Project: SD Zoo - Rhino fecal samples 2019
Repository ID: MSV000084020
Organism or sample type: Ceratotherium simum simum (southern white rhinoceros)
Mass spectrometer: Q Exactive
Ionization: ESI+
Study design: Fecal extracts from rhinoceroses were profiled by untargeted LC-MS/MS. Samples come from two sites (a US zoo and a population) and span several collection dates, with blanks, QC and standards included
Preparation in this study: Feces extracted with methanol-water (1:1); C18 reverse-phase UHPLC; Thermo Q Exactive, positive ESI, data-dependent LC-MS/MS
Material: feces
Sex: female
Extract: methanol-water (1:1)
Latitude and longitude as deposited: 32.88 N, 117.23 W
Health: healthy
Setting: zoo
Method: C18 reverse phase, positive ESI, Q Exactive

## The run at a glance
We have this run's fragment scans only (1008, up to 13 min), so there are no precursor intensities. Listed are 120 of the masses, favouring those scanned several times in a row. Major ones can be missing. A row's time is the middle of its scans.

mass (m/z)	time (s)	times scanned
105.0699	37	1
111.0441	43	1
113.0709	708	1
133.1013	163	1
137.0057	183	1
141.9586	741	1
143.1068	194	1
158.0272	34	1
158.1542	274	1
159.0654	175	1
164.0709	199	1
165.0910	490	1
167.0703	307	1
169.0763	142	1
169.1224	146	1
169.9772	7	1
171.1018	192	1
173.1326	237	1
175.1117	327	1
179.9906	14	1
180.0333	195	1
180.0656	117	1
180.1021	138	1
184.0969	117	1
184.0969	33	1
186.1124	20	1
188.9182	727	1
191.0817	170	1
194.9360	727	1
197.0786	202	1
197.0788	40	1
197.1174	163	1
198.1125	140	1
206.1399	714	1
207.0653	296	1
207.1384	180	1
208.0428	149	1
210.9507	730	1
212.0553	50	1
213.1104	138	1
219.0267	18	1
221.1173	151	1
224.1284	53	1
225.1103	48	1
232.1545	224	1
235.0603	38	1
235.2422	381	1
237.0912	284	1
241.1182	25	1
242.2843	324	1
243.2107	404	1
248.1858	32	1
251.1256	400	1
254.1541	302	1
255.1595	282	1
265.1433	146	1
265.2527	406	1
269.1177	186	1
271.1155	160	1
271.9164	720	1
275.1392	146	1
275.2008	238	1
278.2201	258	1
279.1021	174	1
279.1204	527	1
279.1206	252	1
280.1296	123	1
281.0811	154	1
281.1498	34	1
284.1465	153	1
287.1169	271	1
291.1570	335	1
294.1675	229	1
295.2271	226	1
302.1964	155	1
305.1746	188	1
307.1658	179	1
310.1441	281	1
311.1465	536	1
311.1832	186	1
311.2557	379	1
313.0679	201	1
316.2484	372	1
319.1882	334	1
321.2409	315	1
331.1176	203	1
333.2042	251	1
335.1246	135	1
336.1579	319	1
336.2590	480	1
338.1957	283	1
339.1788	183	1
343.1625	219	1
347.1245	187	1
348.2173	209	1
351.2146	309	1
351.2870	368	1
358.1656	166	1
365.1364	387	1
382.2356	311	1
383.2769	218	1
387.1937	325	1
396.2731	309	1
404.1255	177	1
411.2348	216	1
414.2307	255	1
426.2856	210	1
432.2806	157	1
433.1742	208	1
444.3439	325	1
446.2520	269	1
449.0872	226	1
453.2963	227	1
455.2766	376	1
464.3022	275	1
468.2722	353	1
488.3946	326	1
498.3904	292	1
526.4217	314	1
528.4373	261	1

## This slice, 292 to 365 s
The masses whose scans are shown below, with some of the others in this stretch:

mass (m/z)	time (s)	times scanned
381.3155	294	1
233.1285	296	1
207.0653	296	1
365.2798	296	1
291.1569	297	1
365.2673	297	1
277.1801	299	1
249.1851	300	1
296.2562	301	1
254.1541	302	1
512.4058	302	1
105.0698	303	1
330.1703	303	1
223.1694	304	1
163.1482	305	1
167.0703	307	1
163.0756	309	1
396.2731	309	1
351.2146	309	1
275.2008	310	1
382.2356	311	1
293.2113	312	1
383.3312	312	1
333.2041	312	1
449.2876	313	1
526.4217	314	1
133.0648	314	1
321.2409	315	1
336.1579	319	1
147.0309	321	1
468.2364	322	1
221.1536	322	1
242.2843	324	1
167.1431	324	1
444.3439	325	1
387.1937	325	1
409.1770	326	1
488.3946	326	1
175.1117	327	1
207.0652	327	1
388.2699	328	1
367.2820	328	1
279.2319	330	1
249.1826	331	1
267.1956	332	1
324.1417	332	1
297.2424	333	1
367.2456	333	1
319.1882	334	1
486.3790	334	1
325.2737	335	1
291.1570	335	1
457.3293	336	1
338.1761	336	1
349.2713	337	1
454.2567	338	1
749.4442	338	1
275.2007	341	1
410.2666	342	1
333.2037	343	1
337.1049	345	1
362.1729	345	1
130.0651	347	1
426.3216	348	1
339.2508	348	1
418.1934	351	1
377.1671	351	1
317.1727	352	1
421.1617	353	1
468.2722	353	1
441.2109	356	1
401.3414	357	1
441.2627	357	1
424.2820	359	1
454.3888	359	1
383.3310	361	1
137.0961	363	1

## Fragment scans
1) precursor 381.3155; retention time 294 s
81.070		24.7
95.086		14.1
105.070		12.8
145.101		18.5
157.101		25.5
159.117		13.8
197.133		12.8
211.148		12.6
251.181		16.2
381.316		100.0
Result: Ion formula C27H41O+; adduct and structure open. Class: Steroids and steroid derivatives.
Annotated peaks:
81.070: C6H9+
95.086: C7H11+
105.070: C8H9+
145.101: C11H13+
157.101: C12H13+
159.117: C12H15+
197.133: C15H17+
211.148: C16H19+
381.316: C27H41O+ (precursor)
Chance of each structure:
Calcitriol, C=C1C(=CC=C2CCCC3(C)C2CCC3C(C)CCCC(C)(C)O)CC(O)CC1O as [M+H-2H2O]+: 9%
CC(CCC(O)C(C)(C)O)C1CCC2C3=CC=C4CC(O)CCC4(C)C3CCC21C as [M+H-2H2O]+: 7%
C=C(C)CC=CC(C)C1CCC2C3=CC=C4CC(O)CCC4(C)C3CCC21C as [M+H]+: 7%
none of these: 77%

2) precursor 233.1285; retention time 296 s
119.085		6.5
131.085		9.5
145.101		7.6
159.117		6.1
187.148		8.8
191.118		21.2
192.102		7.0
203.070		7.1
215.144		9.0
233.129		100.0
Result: Tentative composition C13H17N2O2+.
Annotated peaks:
119.085: C9H11+
131.085: C10H11+
145.101: C11H13+
159.117: C12H15+
191.118: C11H15N2O+
192.102: C11H14NO2+
233.129: C13H17N2O2+ (precursor)

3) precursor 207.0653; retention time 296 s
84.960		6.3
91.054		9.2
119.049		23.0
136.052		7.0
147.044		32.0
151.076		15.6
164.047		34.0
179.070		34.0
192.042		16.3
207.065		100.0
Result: Likely formula C11H10O4 ([M+H]+, ion C11H11O4+).
Annotated peaks:
91.054: C7H7+
119.049: C8H7O+
136.052: C8H8O2+•
147.044: C9H7O2+
151.076: C9H11O2+
164.047: C9H8O3+•
179.070: C10H11O3+
192.042: C10H8O4+•
207.065: C11H11O4+ (precursor)

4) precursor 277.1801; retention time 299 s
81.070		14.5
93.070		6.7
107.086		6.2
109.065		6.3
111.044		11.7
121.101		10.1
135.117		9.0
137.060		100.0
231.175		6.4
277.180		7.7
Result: Ion formula C17H25O3+; adduct and structure open.
Annotated peaks:
81.070: C6H9+
93.070: C7H9+
107.086: C8H11+
109.065: C7H9O+
111.044: C6H7O2+
121.101: C9H13+
135.117: C10H15+
137.060: C8H9O2+
231.175: C16H23O+
277.180: C17H25O3+ (precursor)

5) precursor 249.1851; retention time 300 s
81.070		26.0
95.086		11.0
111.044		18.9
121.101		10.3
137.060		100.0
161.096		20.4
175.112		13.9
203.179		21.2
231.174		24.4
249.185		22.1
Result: Ion formula C16H25O2+; adduct and structure open.
Annotated peaks:
81.070: C6H9+
95.086: C7H11+
111.044: C6H7O2+
121.101: C9H13+
137.060: C8H9O2+
161.096: C11H13O+
175.112: C12H15O+
203.179: C15H23+
231.174: C16H23O+
249.185: C16H25O2+ (precursor)

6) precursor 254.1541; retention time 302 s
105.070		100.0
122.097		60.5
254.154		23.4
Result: Likely formula C17H19NO ([M+H]+, ion C17H20NO+). Class: Fatty Acyls.
Annotated peaks:
105.070: C8H9+
122.097: C8H12N+
254.154: C17H20NO+ (precursor)

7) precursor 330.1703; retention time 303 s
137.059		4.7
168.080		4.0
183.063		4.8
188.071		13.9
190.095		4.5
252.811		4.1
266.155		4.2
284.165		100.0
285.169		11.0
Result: Likely formula C19H23NO4 ([M+H]+, ion C19H24NO4+).
Annotated peaks:
137.059: C8H9O2+
188.071: C11H10NO2+
266.155: C18H20NO+
284.165: C18H22NO2+
Chance of each structure for C19H23NO4 [M+H]+:
O=C(O)C(CC1CCCCC1)N1CC(Oc2ccccc2)=CC1=O: 13%
none of these: 87%

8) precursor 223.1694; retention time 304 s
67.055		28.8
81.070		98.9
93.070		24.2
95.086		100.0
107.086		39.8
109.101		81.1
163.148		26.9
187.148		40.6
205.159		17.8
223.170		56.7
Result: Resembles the [M+H-H2O]+ spectrum of 5-hydroxyculmorin (CC1(C)C(O)CCC2(C)C3C(O)CC2(C)C(O)C31, m/z 237.1849); the precursor differs by -CH2. Ion formula C14H23O2+. The scaffold is a hypothesis.
Annotated peaks:
67.055: C5H7+
81.070: C6H9+
93.070: C7H9+
95.086: C7H11+
107.086: C8H11+
109.101: C8H13+
163.148: C12H19+
187.148: C14H19+
205.159: C14H21O+
223.170: C14H23O2+ (precursor)

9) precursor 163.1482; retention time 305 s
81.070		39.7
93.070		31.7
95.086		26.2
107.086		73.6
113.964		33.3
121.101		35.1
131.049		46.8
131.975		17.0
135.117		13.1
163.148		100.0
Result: Ion formula C12H19+; adduct and structure open.
Annotated peaks:
81.070: C6H9+
93.070: C7H9+
95.086: C7H11+
107.086: C8H11+
121.101: C9H13+
135.117: C10H15+
163.148: C12H19+ (precursor)

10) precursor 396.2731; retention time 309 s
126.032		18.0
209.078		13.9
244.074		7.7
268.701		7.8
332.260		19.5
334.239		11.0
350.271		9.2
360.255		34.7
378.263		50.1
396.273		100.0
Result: Tentative composition C22H38NO5+.

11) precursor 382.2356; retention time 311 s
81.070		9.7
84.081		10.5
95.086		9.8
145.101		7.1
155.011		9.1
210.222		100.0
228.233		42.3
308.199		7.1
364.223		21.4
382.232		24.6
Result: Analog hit: LPE O-16:1 | [M+H]+ | delta -56.0626 | -C4H8. Likely C17H36NO6P, observed as [M+H]+. Reads as C4H8 fewer (shorter chain). The formula is firmer than the structure.
Annotated peaks:
81.070: C6H9+
84.081: C5H10N+
95.086: C7H11+
155.011: C3H8O5P+
210.222: C14H28N+
228.233: C14H30NO+
308.199: C14H31NO4P+
382.232: C17H37NO6P+ (precursor)

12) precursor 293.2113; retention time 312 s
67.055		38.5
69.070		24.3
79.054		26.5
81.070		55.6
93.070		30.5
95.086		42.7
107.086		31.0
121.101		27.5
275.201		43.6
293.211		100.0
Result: Ion formula C18H29O3+; adduct and structure open. Class: Fatty Acyls.
Annotated peaks:
67.055: C5H7+
69.070: C5H9+
79.054: C6H7+
81.070: C6H9+
93.070: C7H9+
95.086: C7H11+
107.086: C8H11+
121.101: C9H13+
275.201: C18H27O2+
293.211: C18H29O3+ (precursor)

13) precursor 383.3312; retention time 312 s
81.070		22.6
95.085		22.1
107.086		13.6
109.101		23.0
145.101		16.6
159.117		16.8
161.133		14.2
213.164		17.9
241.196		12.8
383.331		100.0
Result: Ion formula C27H43O+; adduct and structure open.
Annotated peaks:
81.070: C6H9+
95.085: C7H11+
107.086: C8H11+
109.101: C8H13+
145.101: C11H13+
159.117: C12H15+
161.133: C12H17+
213.164: C16H21+
241.196: C18H25+
383.331: C27H43O+ (precursor)

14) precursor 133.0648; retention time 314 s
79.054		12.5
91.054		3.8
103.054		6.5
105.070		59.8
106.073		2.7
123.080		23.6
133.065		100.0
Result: Ion formula C9H9O+; adduct and structure open. Class: Benzene and substituted derivatives.
Annotated peaks:
79.054: C6H7+
91.054: C7H7+
103.054: C8H7+
105.070: C8H9+
133.065: C9H9O+ (precursor)

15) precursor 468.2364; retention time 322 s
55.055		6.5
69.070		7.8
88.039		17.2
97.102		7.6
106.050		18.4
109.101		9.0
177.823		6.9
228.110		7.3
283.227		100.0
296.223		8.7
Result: Tentatively the lipid LPS 14:1 (C20H38NO9P, [M+H]+).
Annotated peaks:
55.055: C4H7+
69.070: C5H9+
88.039: C3H6NO2+
97.102: C7H13+
106.050: C3H8NO3+
109.101: C8H13+
283.227: C17H31O3+
296.223: C17H30NO3+

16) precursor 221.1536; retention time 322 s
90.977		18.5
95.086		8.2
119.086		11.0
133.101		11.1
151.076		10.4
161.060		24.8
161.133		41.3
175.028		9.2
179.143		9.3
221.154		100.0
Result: Ion formula C14H21O2+; adduct and structure open.
Annotated peaks:
95.086: C7H11+
119.086: C9H11+
133.101: C10H13+
151.076: C9H11O2+
161.133: C12H17+
179.143: C12H19O+
221.154: C14H21O2+ (precursor)

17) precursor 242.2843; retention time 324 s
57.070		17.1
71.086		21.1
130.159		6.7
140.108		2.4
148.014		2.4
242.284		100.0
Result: Ion formula C16H36N+; adduct and structure open. Class: Organonitrogen compounds.
Annotated peaks:
57.070: C4H9+
71.086: C5H11+
130.159: C8H20N+
242.284: C16H36N+ (precursor)

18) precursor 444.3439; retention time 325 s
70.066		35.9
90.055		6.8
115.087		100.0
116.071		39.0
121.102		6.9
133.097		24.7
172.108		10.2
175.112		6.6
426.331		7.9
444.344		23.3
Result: Likely formula C23H45N3O5 ([M+H]+, ion C23H46N3O5+). Class: Carboxylic acids and derivatives.
Annotated peaks:
70.066: C4H8N+
90.055: C3H8NO2+
115.087: C5H11N2O+
116.071: C5H10NO2+
121.102: C9H13+
133.097: C5H13N2O2+
172.108: C7H14N3O2+
175.112: C12H15O+
444.344: C23H46N3O5+ (precursor)
Chance of each structure for C23H45N3O5 [M+H]+:
CCCCCCCCCCCCCC(O)CC(=O)NCC(=O)NC(CCCN)C(=O)O (in silico): 21%
none of these: 79%

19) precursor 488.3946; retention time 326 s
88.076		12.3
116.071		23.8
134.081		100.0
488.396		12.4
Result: Tentative composition C27H54NO6+.
Annotated peaks:
88.076: C4H10NO+
116.071: C5H10NO2+
134.081: C5H12NO3+
488.396: C27H54NO6+ (precursor)

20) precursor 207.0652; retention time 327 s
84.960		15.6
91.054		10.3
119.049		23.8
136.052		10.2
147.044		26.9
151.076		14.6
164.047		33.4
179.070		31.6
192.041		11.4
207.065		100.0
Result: Ion formula C11H11O4+; adduct and structure open.
Annotated peaks:
91.054: C7H7+
119.049: C8H7O+
136.052: C8H8O2+•
147.044: C9H7O2+
151.076: C9H11O2+
164.047: C9H8O3+•
179.070: C10H11O3+
192.041: C10H8O4+•
207.065: C11H11O4+ (precursor)

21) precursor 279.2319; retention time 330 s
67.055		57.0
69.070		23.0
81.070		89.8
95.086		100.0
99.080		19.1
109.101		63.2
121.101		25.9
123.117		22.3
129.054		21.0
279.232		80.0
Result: Ion formula C18H31O2+; adduct and structure open. Class: Fatty Acyls.
Annotated peaks:
67.055: C5H7+
69.070: C5H9+
81.070: C6H9+
95.086: C7H11+
99.080: C6H11O+
109.101: C8H13+
121.101: C9H13+
123.117: C9H15+
279.232: C18H31O2+ (precursor)

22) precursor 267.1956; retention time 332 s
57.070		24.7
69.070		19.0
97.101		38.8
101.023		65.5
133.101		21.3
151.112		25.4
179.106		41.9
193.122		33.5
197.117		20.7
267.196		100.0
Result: Ion formula C16H27O3+; adduct and structure open.
Annotated peaks:
57.070: C4H9+
69.070: C5H9+
97.101: C7H13+
101.023: C4H5O3+
133.101: C10H13+
151.112: C10H15O+
179.106: C11H15O2+
193.122: C12H17O2+
197.117: C11H17O3+
267.196: C16H27O3+ (precursor)

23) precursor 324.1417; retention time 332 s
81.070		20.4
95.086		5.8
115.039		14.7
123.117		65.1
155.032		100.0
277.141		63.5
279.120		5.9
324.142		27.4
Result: Likely formula C14H23NO6 ([M+Na]+, ion C14H23NNaO6+). Class: Fatty Acyls.
Annotated peaks:
81.070: C6H9+
95.086: C7H11+
115.039: C5H7O3+
123.117: C9H15+
155.032: C5H8NaO4+
279.120: C13H20NaO5+
324.142: C14H23NNaO6+ (precursor)

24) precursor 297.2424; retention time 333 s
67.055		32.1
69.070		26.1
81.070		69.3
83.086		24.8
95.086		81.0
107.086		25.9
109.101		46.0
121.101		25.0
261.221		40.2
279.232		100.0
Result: Tentatively the lipid FA 18:2;O (C18H32O3, [M+H]+).
Annotated peaks:
67.055: C5H7+
69.070: C5H9+
81.070: C6H9+
83.086: C6H11+
95.086: C7H11+
107.086: C8H11+
109.101: C8H13+
121.101: C9H13+
261.221: C18H29O+
279.232: C18H31O2+

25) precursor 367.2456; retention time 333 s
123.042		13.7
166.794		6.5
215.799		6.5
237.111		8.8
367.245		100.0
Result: Tentative composition C19H36NaO5+.

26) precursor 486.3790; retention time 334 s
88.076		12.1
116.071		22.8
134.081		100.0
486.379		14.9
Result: Level 4: C27H52NO6+.
Annotated peaks:
88.076: C4H10NO+
116.071: C5H10NO2+
134.081: C5H12NO3+
486.379: C27H52NO6+ (precursor)

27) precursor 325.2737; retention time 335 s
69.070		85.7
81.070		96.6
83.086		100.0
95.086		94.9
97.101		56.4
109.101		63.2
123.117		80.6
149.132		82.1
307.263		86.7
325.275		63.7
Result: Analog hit: FA 16:1 | [M+H]+ | delta +70.0419 | +C4H6O. Formula C20H36O3, [M+H]+. Treat the relationship as a lead only.
Annotated peaks:
69.070: C5H9+
81.070: C6H9+
83.086: C6H11+
95.086: C7H11+
97.101: C7H13+
109.101: C8H13+
123.117: C9H15+
149.132: C11H17+
307.263: C20H35O2+
325.275: C20H37O3+ (precursor)

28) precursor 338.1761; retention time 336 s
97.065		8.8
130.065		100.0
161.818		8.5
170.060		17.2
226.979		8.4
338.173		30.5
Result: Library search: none. Tentative formulas, best first: C21H24NO3+, score 0.31. By mass alone: 130.065 C9H8N+, 97.065 C6H9O+. Possible markers: 130.065 (indole methylene).

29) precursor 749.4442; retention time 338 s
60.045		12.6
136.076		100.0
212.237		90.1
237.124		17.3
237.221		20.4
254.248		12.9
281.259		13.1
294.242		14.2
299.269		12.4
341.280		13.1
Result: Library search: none. Tentative formulas, best first: C36H65N2O14+, score 0.09. By mass alone: 136.076 C8H10NO+, 60.045 C2H6NO+. Possible markers: 136.076 (tyrosine immonium).

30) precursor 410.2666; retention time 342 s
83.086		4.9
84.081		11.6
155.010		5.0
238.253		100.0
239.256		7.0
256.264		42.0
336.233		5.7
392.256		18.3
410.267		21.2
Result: [M+H]+ of LPE O-14:1, C19H40NO6P.
Annotated peaks:
83.086: C6H11+
84.081: C5H10N+
155.010: C3H8O5P+
238.253: C16H32N+
256.264: C16H34NO+
392.256: C19H39NO5P+
410.267: C19H41NO6P+ (precursor)

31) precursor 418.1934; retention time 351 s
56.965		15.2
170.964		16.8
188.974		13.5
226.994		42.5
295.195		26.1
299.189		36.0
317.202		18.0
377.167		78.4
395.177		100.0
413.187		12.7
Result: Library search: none. No formula scored well.

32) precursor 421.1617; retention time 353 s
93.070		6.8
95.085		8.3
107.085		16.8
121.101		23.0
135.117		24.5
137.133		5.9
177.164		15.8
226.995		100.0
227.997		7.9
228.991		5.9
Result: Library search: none. No formula scored well. By mass alone: 137.133 C10H17+, 135.117 C10H15+, 121.101 C9H13+, 107.085 C8H11+, 95.085 C7H11+, 93.070 C7H9+.

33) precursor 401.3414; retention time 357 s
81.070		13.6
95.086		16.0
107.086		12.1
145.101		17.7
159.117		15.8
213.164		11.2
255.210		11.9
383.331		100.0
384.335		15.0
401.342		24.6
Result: Ion formula C27H45O2+; adduct and structure open. Class: Steroids and steroid derivatives.
Annotated peaks:
81.070: C6H9+
95.086: C7H11+
107.086: C8H11+
145.101: C11H13+
159.117: C12H15+
213.164: C16H21+
255.210: C19H27+
383.331: C27H43O+
401.342: C27H45O2+ (precursor)

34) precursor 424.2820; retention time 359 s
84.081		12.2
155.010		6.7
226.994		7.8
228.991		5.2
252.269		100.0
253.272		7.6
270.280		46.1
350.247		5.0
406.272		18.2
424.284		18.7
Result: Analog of LPE O-16:1; mass difference -14.0157, -CH2. So [M+H]+ of C20H42NO6P. Most simply one CH2 fewer (demethylated form or lower homolog), position undetermined. The link is tentative.
Annotated peaks:
84.081: C5H10N+
155.010: C3H8O5P+
252.269: C17H34N+
270.280: C17H36NO+
350.247: C17H37NO4P+
406.272: C20H41NO5P+
424.284: C20H43NO6P+ (precursor)

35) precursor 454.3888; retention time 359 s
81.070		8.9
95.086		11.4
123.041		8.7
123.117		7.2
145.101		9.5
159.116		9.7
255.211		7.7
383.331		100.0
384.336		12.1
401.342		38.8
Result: [M+NH4]+ of C27H48O4; probably 5beta-cholestane-3alpha,7alpha,12alpha,26-tetrol, CC(CO)CCCC(C)C1CCC2C3C(O)CC4CC(O)CCC4(C)C3CC(O)C12C or a near isomer. Class: Steroids and steroid derivatives.
Annotated peaks:
81.070: C6H9+
95.086: C7H11+
123.117: C9H15+
145.101: C11H13+
159.116: C12H15+
383.331: C27H43O+
401.342: C27H45O2+
Chance of each structure for C27H48O4 [M+NH4]+:
5beta-cholestane-3alpha,7alpha,12alpha,26-tetrol, CC(CO)CCCC(C)C1CCC2C3C(O)CC4CC(O)CCC4(C)C3CC(O)C12C: 20%
5beta-Cholestane-3alpha,7alpha,12alpha,23-tetrol, CC(C)CC(O)CC(C)C1CCC2C3C(O)CC4CC(O)CCC4(C)C3CC(O)C12C: 5%
Cholestane-3,7,12,25-tetrol, CC(CCCC(C)(C)O)C1CCC2C3C(O)CC4CC(O)CCC4(C)C3CC(O)C12C: 4%
5alpha-Cholestane-3alpha,7alpha,16alpha,26-tetrol, CC(CO)CCCC(C)C1C(O)CC2C3C(O)CC4CC(O)CCC4(C)C3CCC21C: 4%
5beta-cholestane-3alpha,7alpha,12alpha,24-tetrol, CC(C)C(O)CCC(C)C1CCC2C3C(O)CC4CC(O)CCC4(C)C3CC(O)C12C: 3%
none of these: 64%

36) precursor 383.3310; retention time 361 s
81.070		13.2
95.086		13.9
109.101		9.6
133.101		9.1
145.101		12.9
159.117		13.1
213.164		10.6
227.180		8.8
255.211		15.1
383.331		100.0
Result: Ion formula C27H43O+; adduct and structure open. Class: Steroids and steroid derivatives.
Annotated peaks:
81.070: C6H9+
95.086: C7H11+
109.101: C8H13+
133.101: C10H13+
145.101: C11H13+
159.117: C12H15+
213.164: C16H21+
227.180: C17H23+
255.211: C19H27+
383.331: C27H43O+ (precursor)

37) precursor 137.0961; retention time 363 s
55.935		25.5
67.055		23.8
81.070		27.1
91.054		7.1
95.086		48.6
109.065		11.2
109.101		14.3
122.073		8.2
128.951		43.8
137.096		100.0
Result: Ion formula C9H13O+; adduct and structure open.
Annotated peaks:
67.055: C5H7+
81.070: C6H9+
91.054: C7H7+
95.086: C7H11+
109.065: C7H9O+
109.101: C8H13+
122.073: C8H10O+•
137.096: C9H13O+ (precursor)

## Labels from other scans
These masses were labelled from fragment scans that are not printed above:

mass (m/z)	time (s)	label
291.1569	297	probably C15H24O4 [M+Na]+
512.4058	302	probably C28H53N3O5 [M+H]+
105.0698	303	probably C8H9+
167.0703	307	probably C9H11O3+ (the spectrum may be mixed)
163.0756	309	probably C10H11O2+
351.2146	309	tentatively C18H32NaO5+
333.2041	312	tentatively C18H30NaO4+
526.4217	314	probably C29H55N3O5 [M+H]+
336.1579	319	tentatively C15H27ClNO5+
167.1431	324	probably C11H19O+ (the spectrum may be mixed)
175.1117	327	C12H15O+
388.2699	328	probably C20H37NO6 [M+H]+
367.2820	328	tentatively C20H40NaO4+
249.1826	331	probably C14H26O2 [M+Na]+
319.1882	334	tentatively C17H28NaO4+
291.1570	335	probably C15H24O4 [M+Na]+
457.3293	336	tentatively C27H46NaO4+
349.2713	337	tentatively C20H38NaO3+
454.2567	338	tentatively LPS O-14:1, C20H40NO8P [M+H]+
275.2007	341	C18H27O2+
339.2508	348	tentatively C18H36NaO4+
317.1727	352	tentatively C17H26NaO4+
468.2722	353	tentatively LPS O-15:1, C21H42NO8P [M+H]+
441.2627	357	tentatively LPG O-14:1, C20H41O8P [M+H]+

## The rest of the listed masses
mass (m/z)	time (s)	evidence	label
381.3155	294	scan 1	C27H41O+
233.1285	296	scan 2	tentatively C13H17N2O2+
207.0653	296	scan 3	probably C11H10O4 [M+H]+
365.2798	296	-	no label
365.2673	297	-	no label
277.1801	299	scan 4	C17H25O3+
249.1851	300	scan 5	C16H25O2+
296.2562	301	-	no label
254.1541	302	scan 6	probably C17H19NO [M+H]+
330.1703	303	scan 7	probably C19H23NO4 [M+H]+
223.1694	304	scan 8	C14H23O2+
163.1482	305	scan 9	C12H19+
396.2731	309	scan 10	tentatively C22H38NO5+
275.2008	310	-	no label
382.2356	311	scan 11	probably C17H36NO6P [M+H]+
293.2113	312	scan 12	C18H29O3+
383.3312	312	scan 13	C27H43O+
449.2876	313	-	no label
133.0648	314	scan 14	C9H9O+
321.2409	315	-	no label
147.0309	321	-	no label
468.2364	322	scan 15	tentatively LPS 14:1, C20H38NO9P [M+H]+
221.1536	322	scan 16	C14H21O2+
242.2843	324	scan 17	C16H36N+
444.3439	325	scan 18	probably C23H45N3O5 [M+H]+
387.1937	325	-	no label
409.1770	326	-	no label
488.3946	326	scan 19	tentatively C27H54NO6+
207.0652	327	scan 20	C11H11O4+
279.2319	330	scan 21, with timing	probably [M+H-H2O]+ of the molecule that gives 297.2424 (tentatively FA 18:2;O)
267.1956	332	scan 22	C16H27O3+
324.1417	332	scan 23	probably C14H23NO6 [M+Na]+
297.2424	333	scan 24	tentatively FA 18:2;O, C18H32O3 [M+H]+
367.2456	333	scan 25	tentatively C19H36NaO5+
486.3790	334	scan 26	C27H52NO6+
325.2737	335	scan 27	probably C20H36O3 [M+H]+
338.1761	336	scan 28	no label
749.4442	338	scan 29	no label
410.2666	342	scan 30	LPE O-14:1, C19H40NO6P [M+H]+
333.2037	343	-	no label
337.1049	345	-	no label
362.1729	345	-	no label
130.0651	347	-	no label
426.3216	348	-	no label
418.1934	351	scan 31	no label
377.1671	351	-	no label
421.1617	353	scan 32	no label
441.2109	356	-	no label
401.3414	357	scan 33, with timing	probably [M+H-2H2O]+ of the molecule that gives 454.3888 (C27H48O4)
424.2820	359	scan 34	probably C20H42NO6P [M+H]+
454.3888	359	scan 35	likely 5beta-cholestane-3alpha,7alpha,12alpha,26-tetrol or an isomer, C27H48O4 [M+NH4]+
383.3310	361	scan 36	C27H43O+
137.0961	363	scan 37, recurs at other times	C9H13O+ (perhaps background, or a peak's tail)

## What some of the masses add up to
- At 333 s, 2 masses probably come from one molecule, tentatively FA 18:2;O (C18H32O3): 297.2424 [M+H]+ and 279.2319 [M+H-H2O]+.
- At 359 s, 2 masses probably come from one molecule, likely 5beta-cholestane-3alpha,7alpha,12alpha,26-tetrol or an isomer (C27H48O4): 454.3888 [M+NH4]+ and 401.3414 [M+H-2H2O]+.